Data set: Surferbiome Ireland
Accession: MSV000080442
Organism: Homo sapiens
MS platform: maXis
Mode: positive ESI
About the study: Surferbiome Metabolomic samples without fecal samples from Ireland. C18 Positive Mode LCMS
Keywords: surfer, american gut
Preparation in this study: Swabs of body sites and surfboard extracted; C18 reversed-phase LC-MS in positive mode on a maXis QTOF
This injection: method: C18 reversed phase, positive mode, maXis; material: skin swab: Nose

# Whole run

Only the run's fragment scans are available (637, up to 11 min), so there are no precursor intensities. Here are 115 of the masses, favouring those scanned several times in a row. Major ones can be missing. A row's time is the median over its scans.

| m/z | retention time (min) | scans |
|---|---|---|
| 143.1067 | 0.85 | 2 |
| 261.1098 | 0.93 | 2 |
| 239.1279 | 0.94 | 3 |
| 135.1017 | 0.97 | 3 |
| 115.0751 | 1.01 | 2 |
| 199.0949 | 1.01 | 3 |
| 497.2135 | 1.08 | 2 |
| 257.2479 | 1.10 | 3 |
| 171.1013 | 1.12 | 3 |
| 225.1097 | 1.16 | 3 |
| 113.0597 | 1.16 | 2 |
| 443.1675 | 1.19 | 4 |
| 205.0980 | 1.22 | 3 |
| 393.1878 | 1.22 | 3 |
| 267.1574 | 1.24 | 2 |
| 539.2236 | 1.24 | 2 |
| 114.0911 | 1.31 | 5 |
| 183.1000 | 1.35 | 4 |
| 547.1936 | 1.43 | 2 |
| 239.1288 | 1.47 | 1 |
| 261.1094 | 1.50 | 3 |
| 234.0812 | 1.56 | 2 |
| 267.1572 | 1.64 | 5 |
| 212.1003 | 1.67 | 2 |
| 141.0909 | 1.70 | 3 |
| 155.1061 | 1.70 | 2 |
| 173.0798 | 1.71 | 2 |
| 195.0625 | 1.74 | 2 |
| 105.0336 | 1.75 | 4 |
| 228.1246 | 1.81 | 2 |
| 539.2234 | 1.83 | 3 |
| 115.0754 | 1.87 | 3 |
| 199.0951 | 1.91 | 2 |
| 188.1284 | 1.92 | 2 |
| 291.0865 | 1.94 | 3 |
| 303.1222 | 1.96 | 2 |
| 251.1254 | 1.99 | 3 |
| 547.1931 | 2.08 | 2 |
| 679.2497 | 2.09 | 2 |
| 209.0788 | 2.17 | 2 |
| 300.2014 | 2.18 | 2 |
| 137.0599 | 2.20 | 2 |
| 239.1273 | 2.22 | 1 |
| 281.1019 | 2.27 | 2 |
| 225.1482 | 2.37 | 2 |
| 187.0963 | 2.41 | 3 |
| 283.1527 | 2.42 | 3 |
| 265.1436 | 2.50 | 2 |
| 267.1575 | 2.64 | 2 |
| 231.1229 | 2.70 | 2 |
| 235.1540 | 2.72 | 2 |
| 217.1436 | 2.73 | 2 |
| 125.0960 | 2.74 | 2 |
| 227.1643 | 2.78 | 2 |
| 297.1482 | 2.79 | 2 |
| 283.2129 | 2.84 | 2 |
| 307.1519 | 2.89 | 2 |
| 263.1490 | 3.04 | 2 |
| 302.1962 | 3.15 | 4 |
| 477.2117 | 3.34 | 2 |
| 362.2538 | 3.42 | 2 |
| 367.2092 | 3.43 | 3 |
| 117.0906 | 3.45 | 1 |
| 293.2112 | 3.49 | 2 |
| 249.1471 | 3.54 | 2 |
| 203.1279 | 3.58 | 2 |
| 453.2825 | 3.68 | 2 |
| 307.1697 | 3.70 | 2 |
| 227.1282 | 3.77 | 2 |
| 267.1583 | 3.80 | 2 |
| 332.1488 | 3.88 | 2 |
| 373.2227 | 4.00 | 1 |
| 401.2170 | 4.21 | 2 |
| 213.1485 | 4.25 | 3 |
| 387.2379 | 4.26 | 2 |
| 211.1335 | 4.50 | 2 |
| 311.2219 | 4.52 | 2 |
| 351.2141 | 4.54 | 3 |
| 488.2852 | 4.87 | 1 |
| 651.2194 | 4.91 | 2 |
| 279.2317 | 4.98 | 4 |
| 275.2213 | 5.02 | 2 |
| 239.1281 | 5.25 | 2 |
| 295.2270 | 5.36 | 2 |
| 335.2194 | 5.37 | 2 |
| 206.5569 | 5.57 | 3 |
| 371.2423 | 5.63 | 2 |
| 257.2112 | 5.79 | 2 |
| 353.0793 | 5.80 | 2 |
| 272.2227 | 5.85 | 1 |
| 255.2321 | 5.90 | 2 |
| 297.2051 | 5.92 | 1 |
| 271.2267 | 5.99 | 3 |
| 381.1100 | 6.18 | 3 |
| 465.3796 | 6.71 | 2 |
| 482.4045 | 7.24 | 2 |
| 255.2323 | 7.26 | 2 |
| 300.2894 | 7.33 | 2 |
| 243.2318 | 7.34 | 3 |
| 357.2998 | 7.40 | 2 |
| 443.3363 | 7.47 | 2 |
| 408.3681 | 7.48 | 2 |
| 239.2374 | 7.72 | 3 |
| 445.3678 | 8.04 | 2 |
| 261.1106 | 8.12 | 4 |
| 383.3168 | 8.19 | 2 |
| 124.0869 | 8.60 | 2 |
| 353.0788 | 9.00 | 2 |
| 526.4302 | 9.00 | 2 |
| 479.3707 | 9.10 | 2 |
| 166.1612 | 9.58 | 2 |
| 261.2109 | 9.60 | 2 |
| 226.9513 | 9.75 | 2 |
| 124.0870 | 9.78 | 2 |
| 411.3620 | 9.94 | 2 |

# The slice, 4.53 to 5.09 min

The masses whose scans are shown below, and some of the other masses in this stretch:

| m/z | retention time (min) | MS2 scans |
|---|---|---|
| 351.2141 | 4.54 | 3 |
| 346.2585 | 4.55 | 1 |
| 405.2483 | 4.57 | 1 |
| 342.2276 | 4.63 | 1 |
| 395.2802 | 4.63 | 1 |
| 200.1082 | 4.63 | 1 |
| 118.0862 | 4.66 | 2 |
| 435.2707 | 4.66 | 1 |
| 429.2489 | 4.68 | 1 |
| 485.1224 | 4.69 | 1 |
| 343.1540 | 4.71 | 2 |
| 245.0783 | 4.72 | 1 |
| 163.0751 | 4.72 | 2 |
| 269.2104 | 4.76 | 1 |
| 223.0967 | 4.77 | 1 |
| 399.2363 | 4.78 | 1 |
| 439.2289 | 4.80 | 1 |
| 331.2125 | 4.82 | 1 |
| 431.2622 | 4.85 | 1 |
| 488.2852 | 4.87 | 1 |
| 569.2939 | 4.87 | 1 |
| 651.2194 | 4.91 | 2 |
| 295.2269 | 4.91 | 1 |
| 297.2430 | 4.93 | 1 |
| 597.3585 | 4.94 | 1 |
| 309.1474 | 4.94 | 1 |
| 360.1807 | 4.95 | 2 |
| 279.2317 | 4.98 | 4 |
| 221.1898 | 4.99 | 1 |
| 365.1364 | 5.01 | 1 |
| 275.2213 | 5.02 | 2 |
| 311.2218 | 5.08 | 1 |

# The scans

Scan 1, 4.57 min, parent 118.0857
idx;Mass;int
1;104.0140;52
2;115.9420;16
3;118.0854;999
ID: Best ion formula, uncertain: C5H12NO2+. This scan alone may not settle the call.

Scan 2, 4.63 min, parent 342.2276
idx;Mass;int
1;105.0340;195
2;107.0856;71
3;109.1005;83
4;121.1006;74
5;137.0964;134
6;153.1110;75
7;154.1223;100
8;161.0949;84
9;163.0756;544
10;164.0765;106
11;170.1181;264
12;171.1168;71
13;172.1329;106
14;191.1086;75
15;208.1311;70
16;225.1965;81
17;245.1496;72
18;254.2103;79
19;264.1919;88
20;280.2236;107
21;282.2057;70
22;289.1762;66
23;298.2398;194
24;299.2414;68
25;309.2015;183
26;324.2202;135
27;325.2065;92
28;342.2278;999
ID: Best ion formula, uncertain: C18H32NO5+. (p = 0.82).
Assigned peaks: 105.0340: C7H5O+; 107.0856: C8H11+; 109.1005: C8H13+; 121.1006: C9H13+; 137.0964: C9H13O+; 154.1223: C9H16NO+ (loss of C9H16O4); 163.0756: C10H11O2+; 170.1181: C9H16NO2+ (loss of C9H16O3); 171.1168: C13H15+; 172.1329: C9H18NO2+ (loss of C9H14O3); 254.2103: C15H28NO2+ (loss of C3H4O3); 282.2057: C16H28NO3+ (loss of C2H4O2); 342.2278: C18H32NO5+ (precursor)

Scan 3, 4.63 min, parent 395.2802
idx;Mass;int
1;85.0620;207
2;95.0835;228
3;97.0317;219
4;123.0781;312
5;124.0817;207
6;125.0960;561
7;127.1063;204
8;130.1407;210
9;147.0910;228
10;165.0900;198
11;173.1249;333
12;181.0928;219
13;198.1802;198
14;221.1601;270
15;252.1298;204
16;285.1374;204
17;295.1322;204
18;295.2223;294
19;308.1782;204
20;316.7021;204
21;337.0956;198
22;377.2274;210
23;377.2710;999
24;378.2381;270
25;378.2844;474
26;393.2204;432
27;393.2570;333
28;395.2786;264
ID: Best ion formula, uncertain: C23H39O5+. Much of the strong signal is not assigned to this ion.

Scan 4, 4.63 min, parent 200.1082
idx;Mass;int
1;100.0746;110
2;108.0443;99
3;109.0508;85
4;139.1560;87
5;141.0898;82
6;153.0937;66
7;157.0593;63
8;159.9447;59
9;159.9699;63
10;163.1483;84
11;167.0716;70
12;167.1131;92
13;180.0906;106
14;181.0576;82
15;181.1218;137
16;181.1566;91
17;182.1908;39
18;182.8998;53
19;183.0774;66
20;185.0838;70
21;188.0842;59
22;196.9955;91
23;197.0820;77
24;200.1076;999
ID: Best ion formula, uncertain: C13H14NO+. This scan alone may not settle the call.

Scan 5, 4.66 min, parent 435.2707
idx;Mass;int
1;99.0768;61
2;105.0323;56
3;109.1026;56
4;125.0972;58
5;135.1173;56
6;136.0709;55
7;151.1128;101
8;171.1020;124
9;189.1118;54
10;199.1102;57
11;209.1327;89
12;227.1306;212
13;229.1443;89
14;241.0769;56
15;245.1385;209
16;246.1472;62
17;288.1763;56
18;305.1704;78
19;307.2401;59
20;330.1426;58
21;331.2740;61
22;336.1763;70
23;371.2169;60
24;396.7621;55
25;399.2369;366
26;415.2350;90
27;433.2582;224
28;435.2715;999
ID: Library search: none. No confident formula. Fragments with one fitting formula: 171.1020 C9H15O3+, 135.1173 C10H15+.

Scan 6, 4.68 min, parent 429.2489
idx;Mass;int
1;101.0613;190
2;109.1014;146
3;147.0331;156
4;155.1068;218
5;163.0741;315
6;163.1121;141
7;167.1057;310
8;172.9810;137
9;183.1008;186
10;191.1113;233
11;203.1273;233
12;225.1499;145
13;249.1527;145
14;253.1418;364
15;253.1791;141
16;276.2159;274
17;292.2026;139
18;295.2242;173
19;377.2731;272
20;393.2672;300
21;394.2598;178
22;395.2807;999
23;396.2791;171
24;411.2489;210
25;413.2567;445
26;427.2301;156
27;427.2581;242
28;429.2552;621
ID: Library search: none. No confident formula. Fragments with one fitting formula: 163.1121 C11H15O+, 109.1014 C8H13+.

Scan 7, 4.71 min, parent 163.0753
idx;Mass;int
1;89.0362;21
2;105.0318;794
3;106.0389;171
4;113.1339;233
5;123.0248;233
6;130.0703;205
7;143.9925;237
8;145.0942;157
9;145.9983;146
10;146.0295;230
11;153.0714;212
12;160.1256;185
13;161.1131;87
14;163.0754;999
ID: Ion C10H11O2+, likely [M+H]+ of C10H10O2; structure open. Much of the strong signal is not assigned to this ion.

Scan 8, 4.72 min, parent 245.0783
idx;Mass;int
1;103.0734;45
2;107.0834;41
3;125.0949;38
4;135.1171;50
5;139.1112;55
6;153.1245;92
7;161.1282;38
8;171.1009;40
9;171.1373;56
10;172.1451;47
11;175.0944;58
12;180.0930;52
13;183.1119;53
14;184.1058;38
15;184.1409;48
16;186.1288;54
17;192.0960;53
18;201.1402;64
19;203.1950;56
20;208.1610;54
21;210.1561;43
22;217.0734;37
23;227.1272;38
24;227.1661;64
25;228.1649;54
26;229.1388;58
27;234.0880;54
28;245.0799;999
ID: Best ion formula, uncertain: C12H14NaO4+. This scan alone may not settle the call.

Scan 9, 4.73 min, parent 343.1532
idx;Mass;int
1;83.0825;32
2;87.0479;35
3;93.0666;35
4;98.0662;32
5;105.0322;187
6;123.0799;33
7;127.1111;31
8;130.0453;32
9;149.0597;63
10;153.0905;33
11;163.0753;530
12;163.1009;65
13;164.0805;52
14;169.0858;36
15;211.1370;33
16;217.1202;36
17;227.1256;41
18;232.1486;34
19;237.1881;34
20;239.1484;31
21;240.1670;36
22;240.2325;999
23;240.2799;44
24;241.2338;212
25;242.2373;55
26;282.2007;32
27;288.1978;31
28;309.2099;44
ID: Best ion formula, uncertain: C20H23O5+. Much of the strong signal is not assigned to this ion.

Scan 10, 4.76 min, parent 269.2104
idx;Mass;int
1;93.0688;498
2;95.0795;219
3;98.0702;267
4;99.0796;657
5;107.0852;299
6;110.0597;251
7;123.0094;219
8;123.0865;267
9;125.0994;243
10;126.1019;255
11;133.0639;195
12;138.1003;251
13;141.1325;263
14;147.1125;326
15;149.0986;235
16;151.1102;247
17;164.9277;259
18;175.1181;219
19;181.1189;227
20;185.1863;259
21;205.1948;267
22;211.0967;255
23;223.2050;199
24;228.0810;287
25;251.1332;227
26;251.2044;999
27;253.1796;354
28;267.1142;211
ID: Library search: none. No confident formula. Losses from the precursor: CH2O2 to 223.2050, CH2O2 + H2O to 205.1948. Fragments with one fitting formula: 107.0852 C8H11+.

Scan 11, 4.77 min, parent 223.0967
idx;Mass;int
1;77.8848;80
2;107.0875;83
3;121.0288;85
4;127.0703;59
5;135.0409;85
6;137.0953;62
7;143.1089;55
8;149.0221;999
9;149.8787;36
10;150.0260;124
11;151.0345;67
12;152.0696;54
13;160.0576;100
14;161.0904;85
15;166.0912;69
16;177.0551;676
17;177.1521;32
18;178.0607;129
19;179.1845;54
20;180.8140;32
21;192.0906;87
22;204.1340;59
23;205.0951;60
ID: The ion is C12H15O4+. This scan alone may not settle the call.

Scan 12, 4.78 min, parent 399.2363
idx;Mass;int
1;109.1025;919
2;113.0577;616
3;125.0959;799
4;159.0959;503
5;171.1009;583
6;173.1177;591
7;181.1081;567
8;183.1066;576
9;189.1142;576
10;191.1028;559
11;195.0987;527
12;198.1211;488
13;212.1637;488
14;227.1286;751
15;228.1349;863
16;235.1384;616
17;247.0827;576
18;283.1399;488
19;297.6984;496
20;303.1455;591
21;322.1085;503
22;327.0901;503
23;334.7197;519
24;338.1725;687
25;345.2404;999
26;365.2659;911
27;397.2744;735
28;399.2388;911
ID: Best ion formula, uncertain: C21H35O7+. This scan alone may not settle the call. Much of the strong signal is not assigned to this ion.

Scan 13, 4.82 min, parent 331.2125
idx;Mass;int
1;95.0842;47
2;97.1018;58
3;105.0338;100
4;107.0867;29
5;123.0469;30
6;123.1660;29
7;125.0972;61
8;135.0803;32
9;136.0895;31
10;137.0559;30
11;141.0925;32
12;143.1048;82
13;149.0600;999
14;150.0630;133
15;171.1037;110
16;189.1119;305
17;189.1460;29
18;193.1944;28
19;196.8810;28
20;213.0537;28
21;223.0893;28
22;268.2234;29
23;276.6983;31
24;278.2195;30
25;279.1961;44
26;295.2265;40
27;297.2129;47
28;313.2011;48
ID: Best ion formula, uncertain: C17H31O6+. Another ion of the same compound would help confirm this. (p = 0.76).
Assigned peaks: 97.1018: C7H13+; 105.0338: C7H5O+; 149.0600: C9H9O2+; 189.1119: C9H17O4+ (loss of C8H14O2); 313.2011: C17H29O5+ (loss of H2O)

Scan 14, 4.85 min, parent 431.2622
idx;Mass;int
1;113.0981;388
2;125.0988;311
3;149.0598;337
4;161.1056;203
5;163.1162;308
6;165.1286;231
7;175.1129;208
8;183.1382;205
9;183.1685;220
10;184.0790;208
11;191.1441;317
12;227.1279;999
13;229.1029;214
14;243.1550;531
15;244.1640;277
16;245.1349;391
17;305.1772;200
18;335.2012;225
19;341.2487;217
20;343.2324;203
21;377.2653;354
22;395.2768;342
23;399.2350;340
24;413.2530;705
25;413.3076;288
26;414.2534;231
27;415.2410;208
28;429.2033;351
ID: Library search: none. No confident formula. Losses from the precursor: CH4O to 399.2350.

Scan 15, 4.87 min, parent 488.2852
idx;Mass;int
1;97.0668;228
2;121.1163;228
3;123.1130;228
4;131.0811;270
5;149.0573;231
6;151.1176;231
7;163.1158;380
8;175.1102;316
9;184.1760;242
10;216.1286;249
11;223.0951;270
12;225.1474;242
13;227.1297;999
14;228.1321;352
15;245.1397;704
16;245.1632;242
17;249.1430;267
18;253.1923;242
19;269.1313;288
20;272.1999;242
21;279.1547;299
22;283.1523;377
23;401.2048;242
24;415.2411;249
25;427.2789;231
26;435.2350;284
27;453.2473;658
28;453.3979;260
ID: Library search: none. No confident formula. Losses from the precursor: H2O + NH3 to 453.2473. Fragments with one fitting formula: 131.0811 C5H11N2O2+.

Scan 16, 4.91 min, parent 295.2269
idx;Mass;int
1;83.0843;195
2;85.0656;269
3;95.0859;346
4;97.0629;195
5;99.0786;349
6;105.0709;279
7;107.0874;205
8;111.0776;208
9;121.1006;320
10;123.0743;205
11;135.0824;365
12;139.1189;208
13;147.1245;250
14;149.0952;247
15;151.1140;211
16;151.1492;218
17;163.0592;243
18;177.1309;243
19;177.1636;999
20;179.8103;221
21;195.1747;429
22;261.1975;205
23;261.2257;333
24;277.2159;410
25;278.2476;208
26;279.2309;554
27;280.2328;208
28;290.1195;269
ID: The ion is C18H31O3+. Much of the strong signal is not assigned to this ion.

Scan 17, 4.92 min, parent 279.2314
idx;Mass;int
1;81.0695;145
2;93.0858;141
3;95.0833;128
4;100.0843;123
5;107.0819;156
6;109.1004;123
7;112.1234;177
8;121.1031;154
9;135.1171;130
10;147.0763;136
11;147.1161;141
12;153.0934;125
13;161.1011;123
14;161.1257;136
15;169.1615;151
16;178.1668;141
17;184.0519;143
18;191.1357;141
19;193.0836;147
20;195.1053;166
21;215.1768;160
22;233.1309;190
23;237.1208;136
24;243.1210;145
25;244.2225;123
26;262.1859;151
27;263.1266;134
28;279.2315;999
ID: The ion is C18H31O2+. This scan alone may not settle the call. Much of the strong signal is not assigned to this ion.

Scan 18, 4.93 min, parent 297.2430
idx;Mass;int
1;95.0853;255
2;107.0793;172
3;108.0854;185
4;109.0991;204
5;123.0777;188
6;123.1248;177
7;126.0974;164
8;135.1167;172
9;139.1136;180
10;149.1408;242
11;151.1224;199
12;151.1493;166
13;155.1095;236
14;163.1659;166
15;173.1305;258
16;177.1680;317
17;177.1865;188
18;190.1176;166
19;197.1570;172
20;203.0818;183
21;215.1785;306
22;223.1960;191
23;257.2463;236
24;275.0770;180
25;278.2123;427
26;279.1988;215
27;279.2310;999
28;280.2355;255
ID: The ion is C18H33O3+. Much of the strong signal is not assigned to this ion.

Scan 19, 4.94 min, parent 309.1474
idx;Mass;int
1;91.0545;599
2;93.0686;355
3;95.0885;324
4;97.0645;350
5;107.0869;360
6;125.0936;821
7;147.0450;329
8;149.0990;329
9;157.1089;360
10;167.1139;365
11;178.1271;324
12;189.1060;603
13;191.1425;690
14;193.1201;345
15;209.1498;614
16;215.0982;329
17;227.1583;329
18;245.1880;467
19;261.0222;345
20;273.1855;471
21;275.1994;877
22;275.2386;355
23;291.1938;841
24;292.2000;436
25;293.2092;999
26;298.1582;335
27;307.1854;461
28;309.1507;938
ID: Best ion formula, uncertain: C20H21O3+. This scan alone may not settle the call. Much of the strong signal is not assigned to this ion.

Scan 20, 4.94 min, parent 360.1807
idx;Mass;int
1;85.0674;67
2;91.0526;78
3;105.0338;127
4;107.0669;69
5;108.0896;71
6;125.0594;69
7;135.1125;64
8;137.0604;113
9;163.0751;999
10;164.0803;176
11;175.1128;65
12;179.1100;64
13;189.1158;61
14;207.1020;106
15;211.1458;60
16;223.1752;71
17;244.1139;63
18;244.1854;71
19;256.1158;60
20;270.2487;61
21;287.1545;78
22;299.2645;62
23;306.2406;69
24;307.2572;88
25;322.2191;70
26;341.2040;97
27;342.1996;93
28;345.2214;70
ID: Best ion formula, uncertain: C20H26NO5+. (p = 0.81).
Assigned peaks: 105.0338: C7H5O+; 125.0594: C7H9O2+; 137.0604: C8H9O2+; 163.0751: C10H11O2+ (loss of C10H15NO3); 175.1128: C12H15O+ (loss of C8H11NO4); 207.1020: C12H15O3+ (loss of C8H11NO2)

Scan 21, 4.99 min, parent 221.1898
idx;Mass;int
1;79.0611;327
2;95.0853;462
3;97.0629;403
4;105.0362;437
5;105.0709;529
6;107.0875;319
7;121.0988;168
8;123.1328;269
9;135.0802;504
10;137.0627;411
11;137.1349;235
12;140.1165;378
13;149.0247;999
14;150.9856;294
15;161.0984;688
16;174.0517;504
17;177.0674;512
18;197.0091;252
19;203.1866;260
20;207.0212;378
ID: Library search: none. No confident formula. Fragments with one fitting formula: 105.0709 C8H9+, 95.0853 C7H11+.

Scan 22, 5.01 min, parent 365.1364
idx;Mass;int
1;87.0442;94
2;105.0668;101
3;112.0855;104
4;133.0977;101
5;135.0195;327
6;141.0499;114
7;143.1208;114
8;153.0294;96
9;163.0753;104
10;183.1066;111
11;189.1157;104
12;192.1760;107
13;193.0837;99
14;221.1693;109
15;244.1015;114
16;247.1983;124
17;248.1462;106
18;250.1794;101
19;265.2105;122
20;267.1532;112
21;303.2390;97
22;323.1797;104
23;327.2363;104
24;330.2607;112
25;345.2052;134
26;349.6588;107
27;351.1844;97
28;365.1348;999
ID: Best ion formula, uncertain: C20H22NaO5+. Another ion of the same compound would help confirm this.

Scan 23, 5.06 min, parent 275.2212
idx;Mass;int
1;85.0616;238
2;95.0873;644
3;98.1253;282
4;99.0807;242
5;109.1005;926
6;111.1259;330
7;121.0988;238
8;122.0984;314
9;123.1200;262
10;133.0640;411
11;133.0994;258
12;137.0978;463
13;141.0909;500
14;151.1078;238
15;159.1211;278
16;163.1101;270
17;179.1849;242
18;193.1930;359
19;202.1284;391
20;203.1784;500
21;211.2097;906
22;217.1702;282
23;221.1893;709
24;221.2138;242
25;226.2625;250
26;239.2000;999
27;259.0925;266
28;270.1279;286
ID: Best ion formula, uncertain: C15H31O4+. Much of the strong signal is not assigned to this ion.

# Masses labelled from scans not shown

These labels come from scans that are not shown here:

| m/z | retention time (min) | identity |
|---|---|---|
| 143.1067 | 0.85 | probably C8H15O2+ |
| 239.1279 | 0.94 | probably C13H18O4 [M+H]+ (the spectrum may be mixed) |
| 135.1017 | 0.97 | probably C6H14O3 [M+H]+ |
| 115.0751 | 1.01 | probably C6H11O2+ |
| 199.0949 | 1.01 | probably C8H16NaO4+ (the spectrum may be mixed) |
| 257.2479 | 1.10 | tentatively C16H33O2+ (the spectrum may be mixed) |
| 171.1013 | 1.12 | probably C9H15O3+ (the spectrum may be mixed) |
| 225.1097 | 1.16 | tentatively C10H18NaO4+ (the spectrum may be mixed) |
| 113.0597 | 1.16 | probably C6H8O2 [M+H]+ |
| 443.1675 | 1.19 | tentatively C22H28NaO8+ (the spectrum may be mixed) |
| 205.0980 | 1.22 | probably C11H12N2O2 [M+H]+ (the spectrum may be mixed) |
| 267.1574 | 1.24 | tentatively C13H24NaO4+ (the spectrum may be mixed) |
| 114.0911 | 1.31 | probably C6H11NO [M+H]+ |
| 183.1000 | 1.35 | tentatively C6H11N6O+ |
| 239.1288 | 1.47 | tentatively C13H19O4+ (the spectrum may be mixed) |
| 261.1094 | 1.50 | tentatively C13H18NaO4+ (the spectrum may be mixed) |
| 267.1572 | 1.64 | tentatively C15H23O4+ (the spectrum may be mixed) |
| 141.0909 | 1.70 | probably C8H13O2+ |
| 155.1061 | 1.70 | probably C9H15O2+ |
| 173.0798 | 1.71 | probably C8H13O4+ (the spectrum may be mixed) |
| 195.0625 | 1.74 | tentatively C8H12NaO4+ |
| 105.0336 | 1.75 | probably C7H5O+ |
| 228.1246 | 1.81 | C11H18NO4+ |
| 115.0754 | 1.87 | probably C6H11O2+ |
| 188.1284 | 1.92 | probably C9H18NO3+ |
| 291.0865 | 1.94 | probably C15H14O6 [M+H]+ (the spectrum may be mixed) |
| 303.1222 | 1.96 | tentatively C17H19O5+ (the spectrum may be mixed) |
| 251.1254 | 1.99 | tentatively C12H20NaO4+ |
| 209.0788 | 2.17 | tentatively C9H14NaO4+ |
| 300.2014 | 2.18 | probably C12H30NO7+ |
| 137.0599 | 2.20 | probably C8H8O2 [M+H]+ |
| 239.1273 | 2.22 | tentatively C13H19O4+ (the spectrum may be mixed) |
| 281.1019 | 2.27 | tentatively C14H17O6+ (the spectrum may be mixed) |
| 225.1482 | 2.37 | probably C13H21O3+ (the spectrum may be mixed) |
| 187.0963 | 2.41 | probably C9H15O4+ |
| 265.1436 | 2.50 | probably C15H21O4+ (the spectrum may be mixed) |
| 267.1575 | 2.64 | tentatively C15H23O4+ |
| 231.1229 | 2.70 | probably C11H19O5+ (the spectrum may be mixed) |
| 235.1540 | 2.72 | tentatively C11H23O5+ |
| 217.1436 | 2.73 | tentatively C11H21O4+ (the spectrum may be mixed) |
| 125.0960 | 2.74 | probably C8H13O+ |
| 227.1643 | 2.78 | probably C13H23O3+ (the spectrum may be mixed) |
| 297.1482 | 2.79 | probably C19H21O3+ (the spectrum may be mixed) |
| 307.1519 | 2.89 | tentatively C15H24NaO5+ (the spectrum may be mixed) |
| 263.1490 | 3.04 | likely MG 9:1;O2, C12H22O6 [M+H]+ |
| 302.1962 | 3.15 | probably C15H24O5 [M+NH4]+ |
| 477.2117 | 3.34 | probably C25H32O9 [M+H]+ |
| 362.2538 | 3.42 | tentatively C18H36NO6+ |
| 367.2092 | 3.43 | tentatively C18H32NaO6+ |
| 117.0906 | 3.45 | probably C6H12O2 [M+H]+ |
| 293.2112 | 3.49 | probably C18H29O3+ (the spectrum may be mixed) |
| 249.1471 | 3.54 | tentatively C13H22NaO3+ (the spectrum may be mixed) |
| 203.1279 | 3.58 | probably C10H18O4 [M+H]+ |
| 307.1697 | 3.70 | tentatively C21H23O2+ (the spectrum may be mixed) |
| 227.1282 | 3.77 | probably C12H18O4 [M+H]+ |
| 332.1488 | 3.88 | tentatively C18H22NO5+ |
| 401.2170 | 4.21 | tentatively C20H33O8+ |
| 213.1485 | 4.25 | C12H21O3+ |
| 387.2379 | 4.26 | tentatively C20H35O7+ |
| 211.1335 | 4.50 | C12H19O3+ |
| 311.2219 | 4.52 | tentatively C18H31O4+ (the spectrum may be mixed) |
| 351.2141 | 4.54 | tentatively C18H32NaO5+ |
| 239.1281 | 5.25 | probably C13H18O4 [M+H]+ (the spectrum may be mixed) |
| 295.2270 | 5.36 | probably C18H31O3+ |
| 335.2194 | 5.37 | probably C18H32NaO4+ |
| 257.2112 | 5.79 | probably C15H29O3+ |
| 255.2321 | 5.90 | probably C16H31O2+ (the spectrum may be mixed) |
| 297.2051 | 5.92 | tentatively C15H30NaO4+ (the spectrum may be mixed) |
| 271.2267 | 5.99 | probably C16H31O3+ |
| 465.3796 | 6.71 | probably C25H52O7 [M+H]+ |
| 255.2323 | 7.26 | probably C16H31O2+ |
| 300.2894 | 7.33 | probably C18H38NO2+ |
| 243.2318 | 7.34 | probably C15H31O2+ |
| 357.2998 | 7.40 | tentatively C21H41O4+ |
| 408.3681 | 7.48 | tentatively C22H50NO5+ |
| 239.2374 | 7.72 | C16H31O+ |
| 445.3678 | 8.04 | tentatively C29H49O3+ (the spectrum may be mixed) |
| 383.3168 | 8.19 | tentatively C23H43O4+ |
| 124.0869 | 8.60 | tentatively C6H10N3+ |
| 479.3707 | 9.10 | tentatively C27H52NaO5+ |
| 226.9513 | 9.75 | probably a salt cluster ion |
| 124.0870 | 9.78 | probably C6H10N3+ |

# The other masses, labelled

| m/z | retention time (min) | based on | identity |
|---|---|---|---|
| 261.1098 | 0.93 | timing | probably [M+Na]+ of the molecule that gives 239.1279 (C13H18O4) |
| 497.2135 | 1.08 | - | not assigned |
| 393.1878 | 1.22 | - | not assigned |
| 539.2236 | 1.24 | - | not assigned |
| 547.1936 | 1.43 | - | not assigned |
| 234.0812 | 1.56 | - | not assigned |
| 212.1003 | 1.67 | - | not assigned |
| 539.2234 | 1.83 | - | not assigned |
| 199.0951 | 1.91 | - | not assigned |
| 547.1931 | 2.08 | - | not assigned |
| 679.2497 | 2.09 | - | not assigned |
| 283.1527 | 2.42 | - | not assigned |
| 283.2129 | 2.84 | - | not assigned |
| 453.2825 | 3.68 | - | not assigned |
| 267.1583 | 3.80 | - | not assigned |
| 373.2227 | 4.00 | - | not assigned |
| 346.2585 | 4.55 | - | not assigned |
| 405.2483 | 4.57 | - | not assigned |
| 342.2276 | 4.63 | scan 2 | tentatively C18H32NO5+ |
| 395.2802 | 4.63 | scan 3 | tentatively C23H39O5+ (the spectrum may be mixed) |
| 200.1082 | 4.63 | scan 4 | tentatively C13H14NO+ |
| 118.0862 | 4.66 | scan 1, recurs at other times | tentatively C5H12NO2+ (perhaps background, or a peak's tail) |
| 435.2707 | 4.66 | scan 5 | not assigned |
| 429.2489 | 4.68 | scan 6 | not assigned |
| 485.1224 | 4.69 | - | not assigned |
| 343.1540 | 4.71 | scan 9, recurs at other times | tentatively C20H23O5+ (the spectrum may be mixed) (perhaps background, or a peak's tail) |
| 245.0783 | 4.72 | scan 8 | tentatively C12H14NaO4+ |
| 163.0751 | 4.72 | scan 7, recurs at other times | probably C10H10O2 [M+H]+ (the spectrum may be mixed) (perhaps background, or a peak's tail) |
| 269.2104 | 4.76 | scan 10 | not assigned |
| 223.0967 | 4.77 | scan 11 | probably C12H15O4+ |
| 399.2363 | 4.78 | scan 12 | tentatively C21H35O7+ (the spectrum may be mixed) |
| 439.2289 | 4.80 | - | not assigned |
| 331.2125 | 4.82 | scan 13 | tentatively C17H31O6+ |
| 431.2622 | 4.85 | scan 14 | not assigned |
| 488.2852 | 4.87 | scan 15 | not assigned |
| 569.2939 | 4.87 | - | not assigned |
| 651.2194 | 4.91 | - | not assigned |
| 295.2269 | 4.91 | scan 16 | probably C18H31O3+ (the spectrum may be mixed) |
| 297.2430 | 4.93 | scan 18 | probably C18H33O3+ (the spectrum may be mixed) |
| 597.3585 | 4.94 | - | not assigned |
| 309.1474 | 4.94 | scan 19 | tentatively C20H21O3+ (the spectrum may be mixed) |
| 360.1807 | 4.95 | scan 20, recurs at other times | tentatively C20H26NO5+ (perhaps background, or a peak's tail) |
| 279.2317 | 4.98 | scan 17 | probably C18H31O2+ (the spectrum may be mixed) |
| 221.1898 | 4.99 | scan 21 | not assigned |
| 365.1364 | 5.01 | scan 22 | tentatively C20H22NaO5+ |
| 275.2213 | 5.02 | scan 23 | tentatively C15H31O4+ (the spectrum may be mixed) |
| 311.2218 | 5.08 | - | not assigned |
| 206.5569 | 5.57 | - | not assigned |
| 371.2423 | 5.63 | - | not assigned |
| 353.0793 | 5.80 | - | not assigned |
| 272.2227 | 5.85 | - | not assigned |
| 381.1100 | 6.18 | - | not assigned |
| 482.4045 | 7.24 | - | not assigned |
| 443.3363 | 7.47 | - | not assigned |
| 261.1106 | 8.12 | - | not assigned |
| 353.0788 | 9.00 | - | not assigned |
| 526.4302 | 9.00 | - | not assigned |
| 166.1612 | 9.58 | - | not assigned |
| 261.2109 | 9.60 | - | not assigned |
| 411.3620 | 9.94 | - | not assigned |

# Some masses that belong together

- At 0.94 min, 2 masses probably come from one molecule, C13H18O4: 239.1279 [M+H]+ and 261.1098 [M+Na]+.